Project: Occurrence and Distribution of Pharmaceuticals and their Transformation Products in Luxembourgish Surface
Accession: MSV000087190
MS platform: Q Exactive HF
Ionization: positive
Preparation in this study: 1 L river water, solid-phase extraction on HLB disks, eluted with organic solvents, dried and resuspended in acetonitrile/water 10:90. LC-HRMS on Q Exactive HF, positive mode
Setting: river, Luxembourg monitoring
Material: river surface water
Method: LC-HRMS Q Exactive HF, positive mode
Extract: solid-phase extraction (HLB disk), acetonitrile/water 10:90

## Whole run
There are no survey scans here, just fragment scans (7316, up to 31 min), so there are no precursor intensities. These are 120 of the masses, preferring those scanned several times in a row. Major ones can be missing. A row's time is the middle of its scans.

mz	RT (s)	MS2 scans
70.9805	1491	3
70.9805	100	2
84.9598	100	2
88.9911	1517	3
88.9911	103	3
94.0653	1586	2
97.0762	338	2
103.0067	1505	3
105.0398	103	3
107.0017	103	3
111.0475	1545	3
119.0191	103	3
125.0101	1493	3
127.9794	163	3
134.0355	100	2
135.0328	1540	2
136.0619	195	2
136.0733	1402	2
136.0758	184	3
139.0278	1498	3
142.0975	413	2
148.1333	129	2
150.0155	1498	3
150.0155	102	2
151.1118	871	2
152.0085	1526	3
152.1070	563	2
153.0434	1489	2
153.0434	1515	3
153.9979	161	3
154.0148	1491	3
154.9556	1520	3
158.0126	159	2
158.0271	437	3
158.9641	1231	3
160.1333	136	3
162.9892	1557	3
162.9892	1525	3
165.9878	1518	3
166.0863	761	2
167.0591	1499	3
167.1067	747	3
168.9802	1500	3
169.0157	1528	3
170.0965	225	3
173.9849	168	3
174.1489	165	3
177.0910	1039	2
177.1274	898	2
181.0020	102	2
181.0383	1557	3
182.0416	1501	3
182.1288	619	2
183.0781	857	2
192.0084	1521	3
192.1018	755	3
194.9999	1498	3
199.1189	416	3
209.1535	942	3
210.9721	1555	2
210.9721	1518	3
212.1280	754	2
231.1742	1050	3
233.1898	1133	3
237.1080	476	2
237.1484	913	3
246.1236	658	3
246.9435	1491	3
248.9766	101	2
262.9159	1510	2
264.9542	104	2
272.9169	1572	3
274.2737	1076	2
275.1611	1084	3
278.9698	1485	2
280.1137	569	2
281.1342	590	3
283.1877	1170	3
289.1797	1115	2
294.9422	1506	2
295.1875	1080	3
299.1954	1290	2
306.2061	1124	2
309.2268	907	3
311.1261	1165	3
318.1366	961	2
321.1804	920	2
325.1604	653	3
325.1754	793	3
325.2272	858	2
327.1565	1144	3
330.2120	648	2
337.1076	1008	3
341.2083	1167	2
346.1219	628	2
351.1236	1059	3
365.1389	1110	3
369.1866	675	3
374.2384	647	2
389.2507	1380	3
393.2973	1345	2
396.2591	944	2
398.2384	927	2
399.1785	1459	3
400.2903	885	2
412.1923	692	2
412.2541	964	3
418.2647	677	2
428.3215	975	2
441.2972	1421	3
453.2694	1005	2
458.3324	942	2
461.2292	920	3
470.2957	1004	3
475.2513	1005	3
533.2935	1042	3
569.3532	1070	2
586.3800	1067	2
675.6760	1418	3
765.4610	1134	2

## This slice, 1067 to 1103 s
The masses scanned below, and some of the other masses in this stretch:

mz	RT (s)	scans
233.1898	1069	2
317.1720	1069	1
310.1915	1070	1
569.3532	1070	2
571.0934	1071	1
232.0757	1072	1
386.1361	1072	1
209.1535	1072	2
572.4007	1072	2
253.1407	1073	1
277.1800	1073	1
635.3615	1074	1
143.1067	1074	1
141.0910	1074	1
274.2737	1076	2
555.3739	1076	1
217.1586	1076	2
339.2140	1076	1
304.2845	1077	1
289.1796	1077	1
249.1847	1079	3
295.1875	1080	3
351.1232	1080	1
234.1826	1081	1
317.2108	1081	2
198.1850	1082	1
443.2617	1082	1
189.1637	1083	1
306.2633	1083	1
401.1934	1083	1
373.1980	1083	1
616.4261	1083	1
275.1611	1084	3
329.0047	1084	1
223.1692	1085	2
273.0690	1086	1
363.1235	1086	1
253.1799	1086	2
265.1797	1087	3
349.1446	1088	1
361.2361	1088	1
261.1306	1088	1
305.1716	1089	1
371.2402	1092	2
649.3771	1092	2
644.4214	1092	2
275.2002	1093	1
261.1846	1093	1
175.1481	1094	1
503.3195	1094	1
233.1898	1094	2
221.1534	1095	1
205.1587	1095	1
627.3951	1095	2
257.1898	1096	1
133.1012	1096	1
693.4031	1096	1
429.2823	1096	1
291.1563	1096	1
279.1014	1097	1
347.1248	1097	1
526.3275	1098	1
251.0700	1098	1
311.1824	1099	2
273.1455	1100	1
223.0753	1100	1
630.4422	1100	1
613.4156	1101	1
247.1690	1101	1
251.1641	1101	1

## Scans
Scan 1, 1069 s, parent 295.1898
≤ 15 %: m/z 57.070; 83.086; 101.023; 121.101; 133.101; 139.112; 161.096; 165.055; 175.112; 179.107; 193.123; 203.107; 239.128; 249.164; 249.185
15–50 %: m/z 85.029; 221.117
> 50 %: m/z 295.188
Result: [M+H]+ of C17H26O4. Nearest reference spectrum 6-Gingerol, CCCCCC(O)CC(=O)CCc1ccc(O)c(OC)c1; the fit is partial, so an isomer is as likely. Compound class: Benzenoids > Phenols.
Assigned peaks: 85.029 C4H5O2+ | 101.023 C4H5O3+ | 121.101 C9H13+ | 139.112 C9H15O+ | 165.055 C9H9O3+ | 175.112 C12H15O+ | 179.107 C11H15O2+ | 193.123 C12H17O2+ | 221.117 C13H17O3+ | 239.128 C13H19O4+ | 295.188 precursor

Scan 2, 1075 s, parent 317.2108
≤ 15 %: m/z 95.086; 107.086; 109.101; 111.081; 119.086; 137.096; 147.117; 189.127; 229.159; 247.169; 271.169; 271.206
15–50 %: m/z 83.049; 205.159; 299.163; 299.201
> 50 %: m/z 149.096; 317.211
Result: The ion is C20H29O3+.
Assigned peaks: 83.049 C5H7O+ | 95.086 C7H11+ | 107.086 C8H11+ | 109.101 C8H13+ | 111.081 C7H11O+ | 119.086 C9H11+ | 137.096 C9H13O+ | 147.117 C11H15+ | 149.096 C10H13O+ | 189.127 C13H17O+ | 205.159 C14H21O+ | 229.159 C16H21O+ | 247.169 C16H23O2+ | 271.169 C18H23O2+ | 271.206 C19H27O+ | 299.201 C20H27O2+ | 317.211 precursor

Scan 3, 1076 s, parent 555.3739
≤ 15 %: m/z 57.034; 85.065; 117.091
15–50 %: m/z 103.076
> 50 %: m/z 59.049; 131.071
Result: The ion is C27H55O11+.
Assigned peaks: 57.034 C3H5O+ | 59.049 C3H7O+ | 103.076 C5H11O2+ | 117.091 C6H13O2+ | 131.071 C6H11O3+

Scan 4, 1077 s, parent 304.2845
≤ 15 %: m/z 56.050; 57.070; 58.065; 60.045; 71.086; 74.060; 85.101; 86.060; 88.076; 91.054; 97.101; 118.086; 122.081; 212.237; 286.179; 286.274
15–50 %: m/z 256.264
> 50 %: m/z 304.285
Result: The ion is C17H38NO3+. Likely class: Organonitrogen compounds.
Assigned peaks: 56.050 C3H6N+ | 57.070 C4H9+ | 58.065 C3H8N+ | 71.086 C5H11+ | 74.060 C3H8NO+ | 86.060 C4H8NO+ | 88.076 C4H10NO+ | 118.086 C5H12NO2+ | 122.081 C4H12NO3+ | 256.264 C16H34NO+ | 286.274 C17H36NO2+ | 304.285 precursor

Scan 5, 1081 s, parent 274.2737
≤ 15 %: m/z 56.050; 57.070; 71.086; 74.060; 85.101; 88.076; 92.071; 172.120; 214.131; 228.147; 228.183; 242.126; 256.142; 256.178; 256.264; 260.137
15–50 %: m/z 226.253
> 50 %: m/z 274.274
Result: Likely formula C16H35NO2 ([M+H]+, ion C16H36NO2+).
Assigned peaks: 57.070 C4H9+ | 71.086 C5H11+ | 88.076 C4H10NO+ | 92.071 C3H10NO2+ | 226.253 C15H32N+ | 256.264 C16H34NO+ | 274.274 precursor
Structure candidates for C16H35NO2 [M+H]+, most likely first: N-(2-hydroxyethyl)-N-methyltridecan-1-amine oxide, CCCCCCCCCCCCC[N+](C)([O-])CCO 0.15 | 3-(tridecylamino)propane-1,2-diol, CCCCCCCCCCCCCNCC(O)CO 0.03 | something else 0.82

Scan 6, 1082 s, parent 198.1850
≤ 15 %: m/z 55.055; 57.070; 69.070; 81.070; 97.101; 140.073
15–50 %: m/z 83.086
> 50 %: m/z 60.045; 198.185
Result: Likely formula C12H23NO ([M+H]+, ion C12H24NO+).
Assigned peaks: 57.070 C4H9+ | 60.045 C2H6NO+ | 69.070 C5H9+ | 83.086 C6H11+ | 97.101 C7H13+ | 198.185 precursor

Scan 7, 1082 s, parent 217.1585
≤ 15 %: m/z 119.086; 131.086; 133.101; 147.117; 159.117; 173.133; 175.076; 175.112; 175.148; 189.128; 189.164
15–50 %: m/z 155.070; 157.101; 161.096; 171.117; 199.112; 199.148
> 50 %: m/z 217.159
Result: The ion is C15H21O+.
Assigned peaks: 119.086 C9H11+ | 131.086 C10H11+ | 133.101 C10H13+ | 147.117 C11H15+ | 157.101 C12H13+ | 159.117 C12H15+ | 161.096 C11H13O+ | 171.117 C13H15+ | 173.133 C13H17+ | 175.112 C12H15O+ | 175.148 C13H19+ | 189.128 C13H17O+ | 189.164 C14H21+ | 199.148 C15H19+ | 217.159 precursor

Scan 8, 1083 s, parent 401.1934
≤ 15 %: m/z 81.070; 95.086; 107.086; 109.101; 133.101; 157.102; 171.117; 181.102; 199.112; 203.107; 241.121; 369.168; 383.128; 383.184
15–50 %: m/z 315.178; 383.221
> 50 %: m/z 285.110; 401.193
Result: Likely formula C21H30O6 ([M+Na]+, ion C21H30NaO6+).
Assigned peaks: 81.070 C6H9+ | 95.086 C7H11+ | 107.086 C8H11+ | 109.101 C8H13+ | 133.101 C10H13+ | 157.102 C12H13+ | 171.117 C13H15+ | 181.102 C14H13+ | 199.112 C14H15O+ | 203.107 C13H15O2+ | 241.121 C14H18NaO2+ | 285.110 C15H18NaO4+ | 369.168 C20H26NaO5+ | 383.184 C21H28NaO5+ | 401.193 precursor

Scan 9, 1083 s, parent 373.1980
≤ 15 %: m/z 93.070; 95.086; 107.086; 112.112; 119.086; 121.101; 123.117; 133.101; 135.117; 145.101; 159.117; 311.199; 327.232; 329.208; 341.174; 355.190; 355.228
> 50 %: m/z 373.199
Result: Likely formula C20H30O5 ([M+Na]+, ion C20H30NaO5+).
Assigned peaks: 93.070 C7H9+ | 95.086 C7H11+ | 107.086 C8H11+ | 119.086 C9H11+ | 121.101 C9H13+ | 123.117 C9H15+ | 133.101 C10H13+ | 135.117 C10H15+ | 145.101 C11H13+ | 159.117 C12H15+ | 311.199 C19H28NaO2+ | 329.208 C19H30NaO3+ | 341.174 C19H26NaO4+ | 355.190 C20H28NaO4+ | 373.199 precursor

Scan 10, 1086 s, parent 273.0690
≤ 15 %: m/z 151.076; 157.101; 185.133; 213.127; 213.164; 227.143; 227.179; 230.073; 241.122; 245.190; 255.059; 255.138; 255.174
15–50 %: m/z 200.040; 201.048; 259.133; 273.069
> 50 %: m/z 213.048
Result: Likely formula C14H12N2O2S ([M+H]+, ion C14H13N2O2S+).
Assigned peaks: 157.101 C12H13+ | 200.040 C11H8N2S+• | 201.048 C11H9N2S+ | 213.048 C12H9N2S+ | 255.059 C14H11N2OS+ | 273.069 precursor
Structure candidates for C14H12N2O2S [M+H]+, most likely first: O=C(O)CCN1c2ccccc2Sc2cccnc21 (in silico) 0.19 | something else 0.81

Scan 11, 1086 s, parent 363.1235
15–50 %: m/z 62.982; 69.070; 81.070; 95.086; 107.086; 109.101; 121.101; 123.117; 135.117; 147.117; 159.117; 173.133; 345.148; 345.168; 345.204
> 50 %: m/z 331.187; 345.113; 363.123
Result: Losses from the precursor: H2O to 345.113. Fragments with one fitting formula: 159.117 C12H15+, 147.117 C11H15+, 135.117 C10H15+, 123.117 C9H15+, 121.101 C9H13+, 109.101 C8H13+, 107.086 C8H11+, 95.086 C7H11+, 81.070 C6H9+, 69.070 C5H9+. No formula scored well. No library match.

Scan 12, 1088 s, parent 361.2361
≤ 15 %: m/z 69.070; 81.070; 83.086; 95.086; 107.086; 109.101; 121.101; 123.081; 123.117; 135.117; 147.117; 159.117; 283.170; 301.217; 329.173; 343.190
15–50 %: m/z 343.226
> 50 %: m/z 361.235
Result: Likely formula C20H34O4 ([M+Na]+, ion C20H34NaO4+). A better scan would help confirm this.
Assigned peaks: 69.070 C5H9+ | 81.070 C6H9+ | 83.086 C6H11+ | 95.086 C7H11+ | 107.086 C8H11+ | 109.101 C8H13+ | 121.101 C9H13+ | 123.081 C8H11O+ | 123.117 C9H15+ | 135.117 C10H15+ | 147.117 C11H15+ | 159.117 C12H15+ | 301.217 C20H29O2+ | 343.226 C20H32NaO3+ | 361.235 precursor

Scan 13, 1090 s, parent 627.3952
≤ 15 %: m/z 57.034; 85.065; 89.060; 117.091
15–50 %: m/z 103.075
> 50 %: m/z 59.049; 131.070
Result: The ion is C30H59O13+.
Assigned peaks: 59.049 C3H7O+ | 103.075 C5H11O2+ | 117.091 C6H13O2+ | 131.070 C6H11O3+

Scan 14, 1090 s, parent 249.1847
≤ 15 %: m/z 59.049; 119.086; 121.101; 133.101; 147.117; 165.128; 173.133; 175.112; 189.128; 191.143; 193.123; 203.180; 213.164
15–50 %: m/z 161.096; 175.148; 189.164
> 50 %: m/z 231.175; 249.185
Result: Likely formula C16H24O2 ([M+H]+, ion C16H25O2+).
Assigned peaks: 59.049 C3H7O+ | 119.086 C9H11+ | 121.101 C9H13+ | 133.101 C10H13+ | 147.117 C11H15+ | 161.096 C11H13O+ | 165.128 C11H17O+ | 173.133 C13H17+ | 175.112 C12H15O+ | 175.148 C13H19+ | 189.128 C13H17O+ | 189.164 C14H21+ | 191.143 C13H19O+ | 193.123 C12H17O2+ | 203.180 C15H23+ | 213.164 C16H21+ | 231.175 C16H23O+ | 249.185 precursor

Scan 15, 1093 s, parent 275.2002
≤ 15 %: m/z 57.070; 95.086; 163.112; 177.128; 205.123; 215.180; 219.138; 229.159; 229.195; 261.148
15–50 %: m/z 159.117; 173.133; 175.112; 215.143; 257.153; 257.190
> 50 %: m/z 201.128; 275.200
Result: The ion is C18H27O2+.
Assigned peaks: 57.070 C4H9+ | 95.086 C7H11+ | 159.117 C12H15+ | 163.112 C11H15O+ | 173.133 C13H17+ | 175.112 C12H15O+ | 177.128 C12H17O+ | 201.128 C14H17O+ | 205.123 C13H17O2+ | 215.143 C15H19O+ | 215.180 C16H23+ | 219.138 C14H19O2+ | 229.159 C16H21O+ | 229.195 C17H25+ | 257.190 C18H25O+ | 275.200 precursor

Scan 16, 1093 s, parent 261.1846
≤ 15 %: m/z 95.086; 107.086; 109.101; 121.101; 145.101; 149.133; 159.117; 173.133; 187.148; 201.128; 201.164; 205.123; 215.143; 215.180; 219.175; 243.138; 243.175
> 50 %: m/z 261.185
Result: The ion is C17H25O2+.
Assigned peaks: 95.086 C7H11+ | 107.086 C8H11+ | 109.101 C8H13+ | 121.101 C9H13+ | 145.101 C11H13+ | 149.133 C11H17+ | 159.117 C12H15+ | 173.133 C13H17+ | 187.148 C14H19+ | 201.128 C14H17O+ | 201.164 C15H21+ | 205.123 C13H17O2+ | 215.143 C15H19O+ | 215.180 C16H23+ | 219.175 C15H23O+ | 243.175 C17H23O+ | 261.185 precursor

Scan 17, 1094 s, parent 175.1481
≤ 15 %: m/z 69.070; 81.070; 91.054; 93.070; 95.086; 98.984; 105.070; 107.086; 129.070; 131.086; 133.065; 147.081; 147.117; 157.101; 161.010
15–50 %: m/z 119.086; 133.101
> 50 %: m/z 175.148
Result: The ion is C13H19+.
Assigned peaks: 69.070 C5H9+ | 81.070 C6H9+ | 91.054 C7H7+ | 93.070 C7H9+ | 95.086 C7H11+ | 105.070 C8H9+ | 107.086 C8H11+ | 119.086 C9H11+ | 131.086 C10H11+ | 133.101 C10H13+ | 147.117 C11H15+ | 175.148 precursor
Structure candidates for C13H20O [M+H-H2O]+, most likely first: 2,5,5-trimethyl-1,3,6,7-tetrahydronaphthalen-2-ol, CC1(O)CC=C2C(=CCCC2(C)C)C1 0.12 | CC1=CC2=CC(O)CC(C)(C)C2CC1 (in silico) 0.03 | something else 0.85

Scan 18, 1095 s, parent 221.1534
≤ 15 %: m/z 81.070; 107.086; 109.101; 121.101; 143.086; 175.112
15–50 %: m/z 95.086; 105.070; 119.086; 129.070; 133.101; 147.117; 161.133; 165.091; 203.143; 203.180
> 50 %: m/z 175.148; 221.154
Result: The ion is C14H21O2+.
Assigned peaks: 81.070 C6H9+ | 95.086 C7H11+ | 105.070 C8H9+ | 107.086 C8H11+ | 109.101 C8H13+ | 119.086 C9H11+ | 121.101 C9H13+ | 133.101 C10H13+ | 143.086 C11H11+ | 147.117 C11H15+ | 161.133 C12H17+ | 165.091 C10H13O2+ | 175.112 C12H15O+ | 175.148 C13H19+ | 203.143 C14H19O+ | 221.154 precursor

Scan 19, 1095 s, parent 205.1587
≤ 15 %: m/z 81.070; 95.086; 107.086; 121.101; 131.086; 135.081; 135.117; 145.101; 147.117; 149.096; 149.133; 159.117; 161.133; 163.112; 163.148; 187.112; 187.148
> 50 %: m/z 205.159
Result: The ion is C14H21O+. May be an in-source fragment.
Assigned peaks: 81.070 C6H9+ | 95.086 C7H11+ | 107.086 C8H11+ | 121.101 C9H13+ | 131.086 C10H11+ | 135.081 C9H11O+ | 135.117 C10H15+ | 145.101 C11H13+ | 147.117 C11H15+ | 149.096 C10H13O+ | 149.133 C11H17+ | 159.117 C12H15+ | 161.133 C12H17+ | 163.112 C11H15O+ | 163.148 C12H19+ | 187.148 C14H19+ | 205.159 precursor

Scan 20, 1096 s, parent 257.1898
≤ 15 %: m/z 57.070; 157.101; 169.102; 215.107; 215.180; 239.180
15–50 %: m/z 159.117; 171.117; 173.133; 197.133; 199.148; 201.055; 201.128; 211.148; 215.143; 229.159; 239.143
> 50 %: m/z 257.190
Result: The ion is C18H25O+.
Assigned peaks: 57.070 C4H9+ | 157.101 C12H13+ | 159.117 C12H15+ | 169.102 C13H13+ | 171.117 C13H15+ | 173.133 C13H17+ | 197.133 C15H17+ | 199.148 C15H19+ | 201.128 C14H17O+ | 211.148 C16H19+ | 215.143 C15H19O+ | 215.180 C16H23+ | 229.159 C16H21O+ | 239.180 C18H23+ | 257.190 precursor

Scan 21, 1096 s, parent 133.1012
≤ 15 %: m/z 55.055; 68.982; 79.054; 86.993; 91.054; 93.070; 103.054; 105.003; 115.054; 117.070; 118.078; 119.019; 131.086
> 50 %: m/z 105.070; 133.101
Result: The ion is C10H13+.
Assigned peaks: 79.054 C6H7+ | 91.054 C7H7+ | 93.070 C7H9+ | 105.070 C8H9+ | 133.101 precursor

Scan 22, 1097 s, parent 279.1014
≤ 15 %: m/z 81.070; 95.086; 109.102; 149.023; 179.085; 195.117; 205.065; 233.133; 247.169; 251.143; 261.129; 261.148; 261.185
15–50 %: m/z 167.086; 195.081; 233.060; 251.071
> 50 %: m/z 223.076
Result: The ion is C18H15O3+.
Assigned peaks: 81.070 C6H9+ | 149.023 C8H5O3+ | 167.086 C13H11+ | 179.085 C14H11+ | 195.081 C14H11O+ | 195.117 C15H15+ | 205.065 C15H9O+ | 223.076 C15H11O2+ | 233.060 C16H9O2+ | 251.071 C16H11O3+

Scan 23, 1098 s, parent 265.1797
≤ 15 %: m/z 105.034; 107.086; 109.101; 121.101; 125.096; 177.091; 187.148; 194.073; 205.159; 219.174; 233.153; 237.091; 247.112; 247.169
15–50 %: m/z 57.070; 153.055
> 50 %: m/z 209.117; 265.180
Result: The ion is C16H25O3+.
Assigned peaks: 57.070 C4H9+ | 125.096 C8H13O+ | 153.055 C8H9O3+ | 205.159 C14H21O+ | 209.117 C12H17O3+ | 219.174 C15H23O+ | 233.153 C15H21O2+ | 247.169 C16H23O2+ | 265.180 precursor

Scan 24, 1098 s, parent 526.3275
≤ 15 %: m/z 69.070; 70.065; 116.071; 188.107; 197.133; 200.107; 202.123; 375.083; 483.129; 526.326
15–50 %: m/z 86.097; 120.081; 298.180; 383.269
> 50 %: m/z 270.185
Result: Likely formula C30H43N3O5 ([M+H]+, ion C30H44N3O5+).
Assigned peaks: 86.097 C5H12N+ | 116.071 C5H10NO2+ | 120.081 C8H10N+ | 200.107 C13H14NO+ | 270.185 C18H24NO+ | 298.180 C19H24NO2+ | 383.269 C24H35N2O2+ | 526.326 precursor

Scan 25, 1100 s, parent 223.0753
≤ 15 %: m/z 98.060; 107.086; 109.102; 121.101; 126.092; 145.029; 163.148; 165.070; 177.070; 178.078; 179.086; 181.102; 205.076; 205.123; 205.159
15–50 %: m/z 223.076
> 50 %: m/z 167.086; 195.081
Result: The ion is C15H11O2+.
Assigned peaks: 145.029 C9H5O2+ | 167.086 C13H11+ | 177.070 C14H9+ | 179.086 C14H11+ | 195.081 C14H11O+ | 223.076 precursor

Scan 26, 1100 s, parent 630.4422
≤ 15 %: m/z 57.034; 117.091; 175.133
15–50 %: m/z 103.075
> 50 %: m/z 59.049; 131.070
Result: Likely formula C30H60O12 ([M+NH4]+, ion C30H64NO12+).
Assigned peaks: 59.049 C3H7O+ | 103.075 C5H11O2+ | 117.091 C6H13O2+ | 131.070 C6H11O3+
Structure candidates for C30H60O12 [M+NH4]+, most likely first: CC(O)COC(C)COC(C)COC(C)COC(C)COC(C)COC(C)COC(C)COC(C)COC(C)C(=O)O (in silico) 0.11 | CC(O)COC(C)COC(C)COC(C)COC(C)COC(C)COC(C)COC(C)COC(C)COCCC(=O)O 0.04 | something else 0.85

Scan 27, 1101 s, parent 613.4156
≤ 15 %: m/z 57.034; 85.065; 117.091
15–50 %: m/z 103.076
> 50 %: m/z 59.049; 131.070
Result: Elutes with scan 26, and together they fit one molecule, C30H60O12, as [M+NH4]+ there and [M+H]+ here. The ion is then C30H61O12+.
Assigned peaks: 59.049 C3H7O+ | 103.076 C5H11O2+ | 117.091 C6H13O2+ | 131.070 C6H11O3+

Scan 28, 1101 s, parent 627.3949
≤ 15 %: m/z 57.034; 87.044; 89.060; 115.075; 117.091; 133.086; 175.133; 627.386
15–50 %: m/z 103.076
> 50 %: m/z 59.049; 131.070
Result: The ion is C30H59O13+.
Assigned peaks: 59.049 C3H7O+ | 87.044 C4H7O2+ | 103.076 C5H11O2+ | 117.091 C6H13O2+ | 131.070 C6H11O3+

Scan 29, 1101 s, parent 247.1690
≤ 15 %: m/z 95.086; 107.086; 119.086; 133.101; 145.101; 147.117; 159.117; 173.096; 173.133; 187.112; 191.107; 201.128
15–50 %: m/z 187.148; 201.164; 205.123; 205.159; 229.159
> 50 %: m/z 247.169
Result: The ion is C16H23O2+.
Assigned peaks: 95.086 C7H11+ | 107.086 C8H11+ | 119.086 C9H11+ | 133.101 C10H13+ | 145.101 C11H13+ | 147.117 C11H15+ | 159.117 C12H15+ | 173.096 C12H13O+ | 173.133 C13H17+ | 187.112 C13H15O+ | 187.148 C14H19+ | 191.107 C12H15O2+ | 201.128 C14H17O+ | 201.164 C15H21+ | 205.123 C13H17O2+ | 205.159 C14H21O+ | 229.159 C16H21O+ | 247.169 precursor

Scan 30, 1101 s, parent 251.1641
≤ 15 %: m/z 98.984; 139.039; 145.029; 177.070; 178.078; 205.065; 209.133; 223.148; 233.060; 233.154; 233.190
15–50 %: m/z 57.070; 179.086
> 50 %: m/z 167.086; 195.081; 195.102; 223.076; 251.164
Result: Likely formula C15H22O3 ([M+H]+, ion C15H23O3+).
Assigned peaks: 57.070 C4H9+ | 139.039 C7H7O3+ | 167.086 C13H11+ | 195.102 C11H15O3+ | 233.154 C15H21O2+ | 251.164 precursor
Structure candidates for C15H22O3 [M+H]+, most likely first: 3,5-Di-Tert-Butyl-4-Hydroxybenzoic Acid, CC(C)(C)c1cc(C(=O)O)cc(C(C)(C)C)c1O 0.13 | something else 0.87

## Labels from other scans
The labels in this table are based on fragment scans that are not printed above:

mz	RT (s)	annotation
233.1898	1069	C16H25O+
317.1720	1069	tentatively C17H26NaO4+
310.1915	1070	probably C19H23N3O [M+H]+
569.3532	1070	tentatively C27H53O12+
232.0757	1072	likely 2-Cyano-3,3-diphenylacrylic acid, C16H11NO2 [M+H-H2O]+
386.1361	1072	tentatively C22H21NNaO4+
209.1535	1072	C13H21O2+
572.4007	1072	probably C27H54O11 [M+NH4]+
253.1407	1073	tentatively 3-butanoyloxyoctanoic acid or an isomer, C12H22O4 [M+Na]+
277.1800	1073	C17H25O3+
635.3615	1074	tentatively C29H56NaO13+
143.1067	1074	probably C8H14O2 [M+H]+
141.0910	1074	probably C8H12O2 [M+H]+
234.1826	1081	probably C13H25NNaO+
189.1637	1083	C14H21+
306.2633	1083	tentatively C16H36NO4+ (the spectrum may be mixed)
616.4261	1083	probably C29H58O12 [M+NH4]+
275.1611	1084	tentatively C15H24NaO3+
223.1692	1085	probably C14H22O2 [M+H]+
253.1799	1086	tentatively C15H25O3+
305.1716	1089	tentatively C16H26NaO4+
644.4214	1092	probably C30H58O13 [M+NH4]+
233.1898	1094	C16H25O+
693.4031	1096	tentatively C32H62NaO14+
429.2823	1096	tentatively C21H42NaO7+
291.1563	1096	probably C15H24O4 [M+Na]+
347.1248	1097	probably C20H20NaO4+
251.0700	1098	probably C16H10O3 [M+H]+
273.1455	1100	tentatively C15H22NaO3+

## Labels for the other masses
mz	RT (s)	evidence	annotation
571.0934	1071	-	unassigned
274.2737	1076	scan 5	probably C16H35NO2 [M+H]+
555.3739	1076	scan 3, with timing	probably [M+H]+ of the molecule that gives 572.4007 (C27H54O11)
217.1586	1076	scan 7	C15H21O+
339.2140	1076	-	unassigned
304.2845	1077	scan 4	C17H38NO3+
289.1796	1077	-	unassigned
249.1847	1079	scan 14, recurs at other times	probably C16H24O2 [M+H]+ (perhaps background, or a peak's tail)
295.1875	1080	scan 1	tentatively 6-Gingerol or an isomer, C17H26O4 [M+H]+
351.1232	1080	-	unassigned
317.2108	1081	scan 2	C20H29O3+
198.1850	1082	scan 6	probably C12H23NO [M+H]+
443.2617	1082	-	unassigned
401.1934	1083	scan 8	probably C21H30O6 [M+Na]+
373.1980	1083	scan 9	probably C20H30O5 [M+Na]+
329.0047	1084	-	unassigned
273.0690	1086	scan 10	probably C14H12N2O2S [M+H]+
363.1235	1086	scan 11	unassigned
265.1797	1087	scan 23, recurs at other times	C16H25O3+ (perhaps background, or a peak's tail)
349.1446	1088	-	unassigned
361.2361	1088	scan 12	probably C20H34O4 [M+Na]+
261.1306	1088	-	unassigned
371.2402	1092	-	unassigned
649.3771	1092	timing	probably [M+Na]+ of the molecule that gives 644.4214 (C30H58O13)
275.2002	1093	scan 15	C18H27O2+
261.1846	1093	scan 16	C17H25O2+
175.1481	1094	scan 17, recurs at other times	C13H19+ (perhaps background, or a peak's tail)
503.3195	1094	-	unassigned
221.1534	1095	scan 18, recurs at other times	C14H21O2+ (perhaps background, or a peak's tail)
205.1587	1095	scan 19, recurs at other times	C14H21O+ (perhaps background, or a peak's tail)
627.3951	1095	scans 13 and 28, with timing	probably [M+H]+ of the molecule that gives 644.4214 (C30H58O13)
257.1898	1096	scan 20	C18H25O+
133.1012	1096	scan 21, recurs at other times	C10H13+ (perhaps background, or a peak's tail)
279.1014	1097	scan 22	C18H15O3+
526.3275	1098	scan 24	probably C30H43N3O5 [M+H]+
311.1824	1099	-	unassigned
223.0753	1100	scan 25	C15H11O2+
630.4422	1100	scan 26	probably C30H60O12 [M+NH4]+
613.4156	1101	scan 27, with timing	probably [M+H]+ of the molecule that gives 630.4422 (C30H60O12)
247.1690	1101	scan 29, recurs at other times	C16H23O2+ (perhaps background, or a peak's tail)
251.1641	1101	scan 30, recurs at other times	probably C15H22O3 [M+H]+ (perhaps background, or a peak's tail)

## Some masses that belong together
- At 1072 s, 2 masses probably come from one molecule, C27H54O11: 572.4007 [M+NH4]+ and 555.3739 [M+H]+.
- At 1092 s, 3 masses probably come from one molecule, C30H58O13: 644.4214 [M+NH4]+, 627.3951 [M+H]+ and 649.3771 [M+Na]+.
- At 1100 s, 2 masses probably come from one molecule, C30H60O12: 630.4422 [M+NH4]+ and 613.4156 [M+H]+.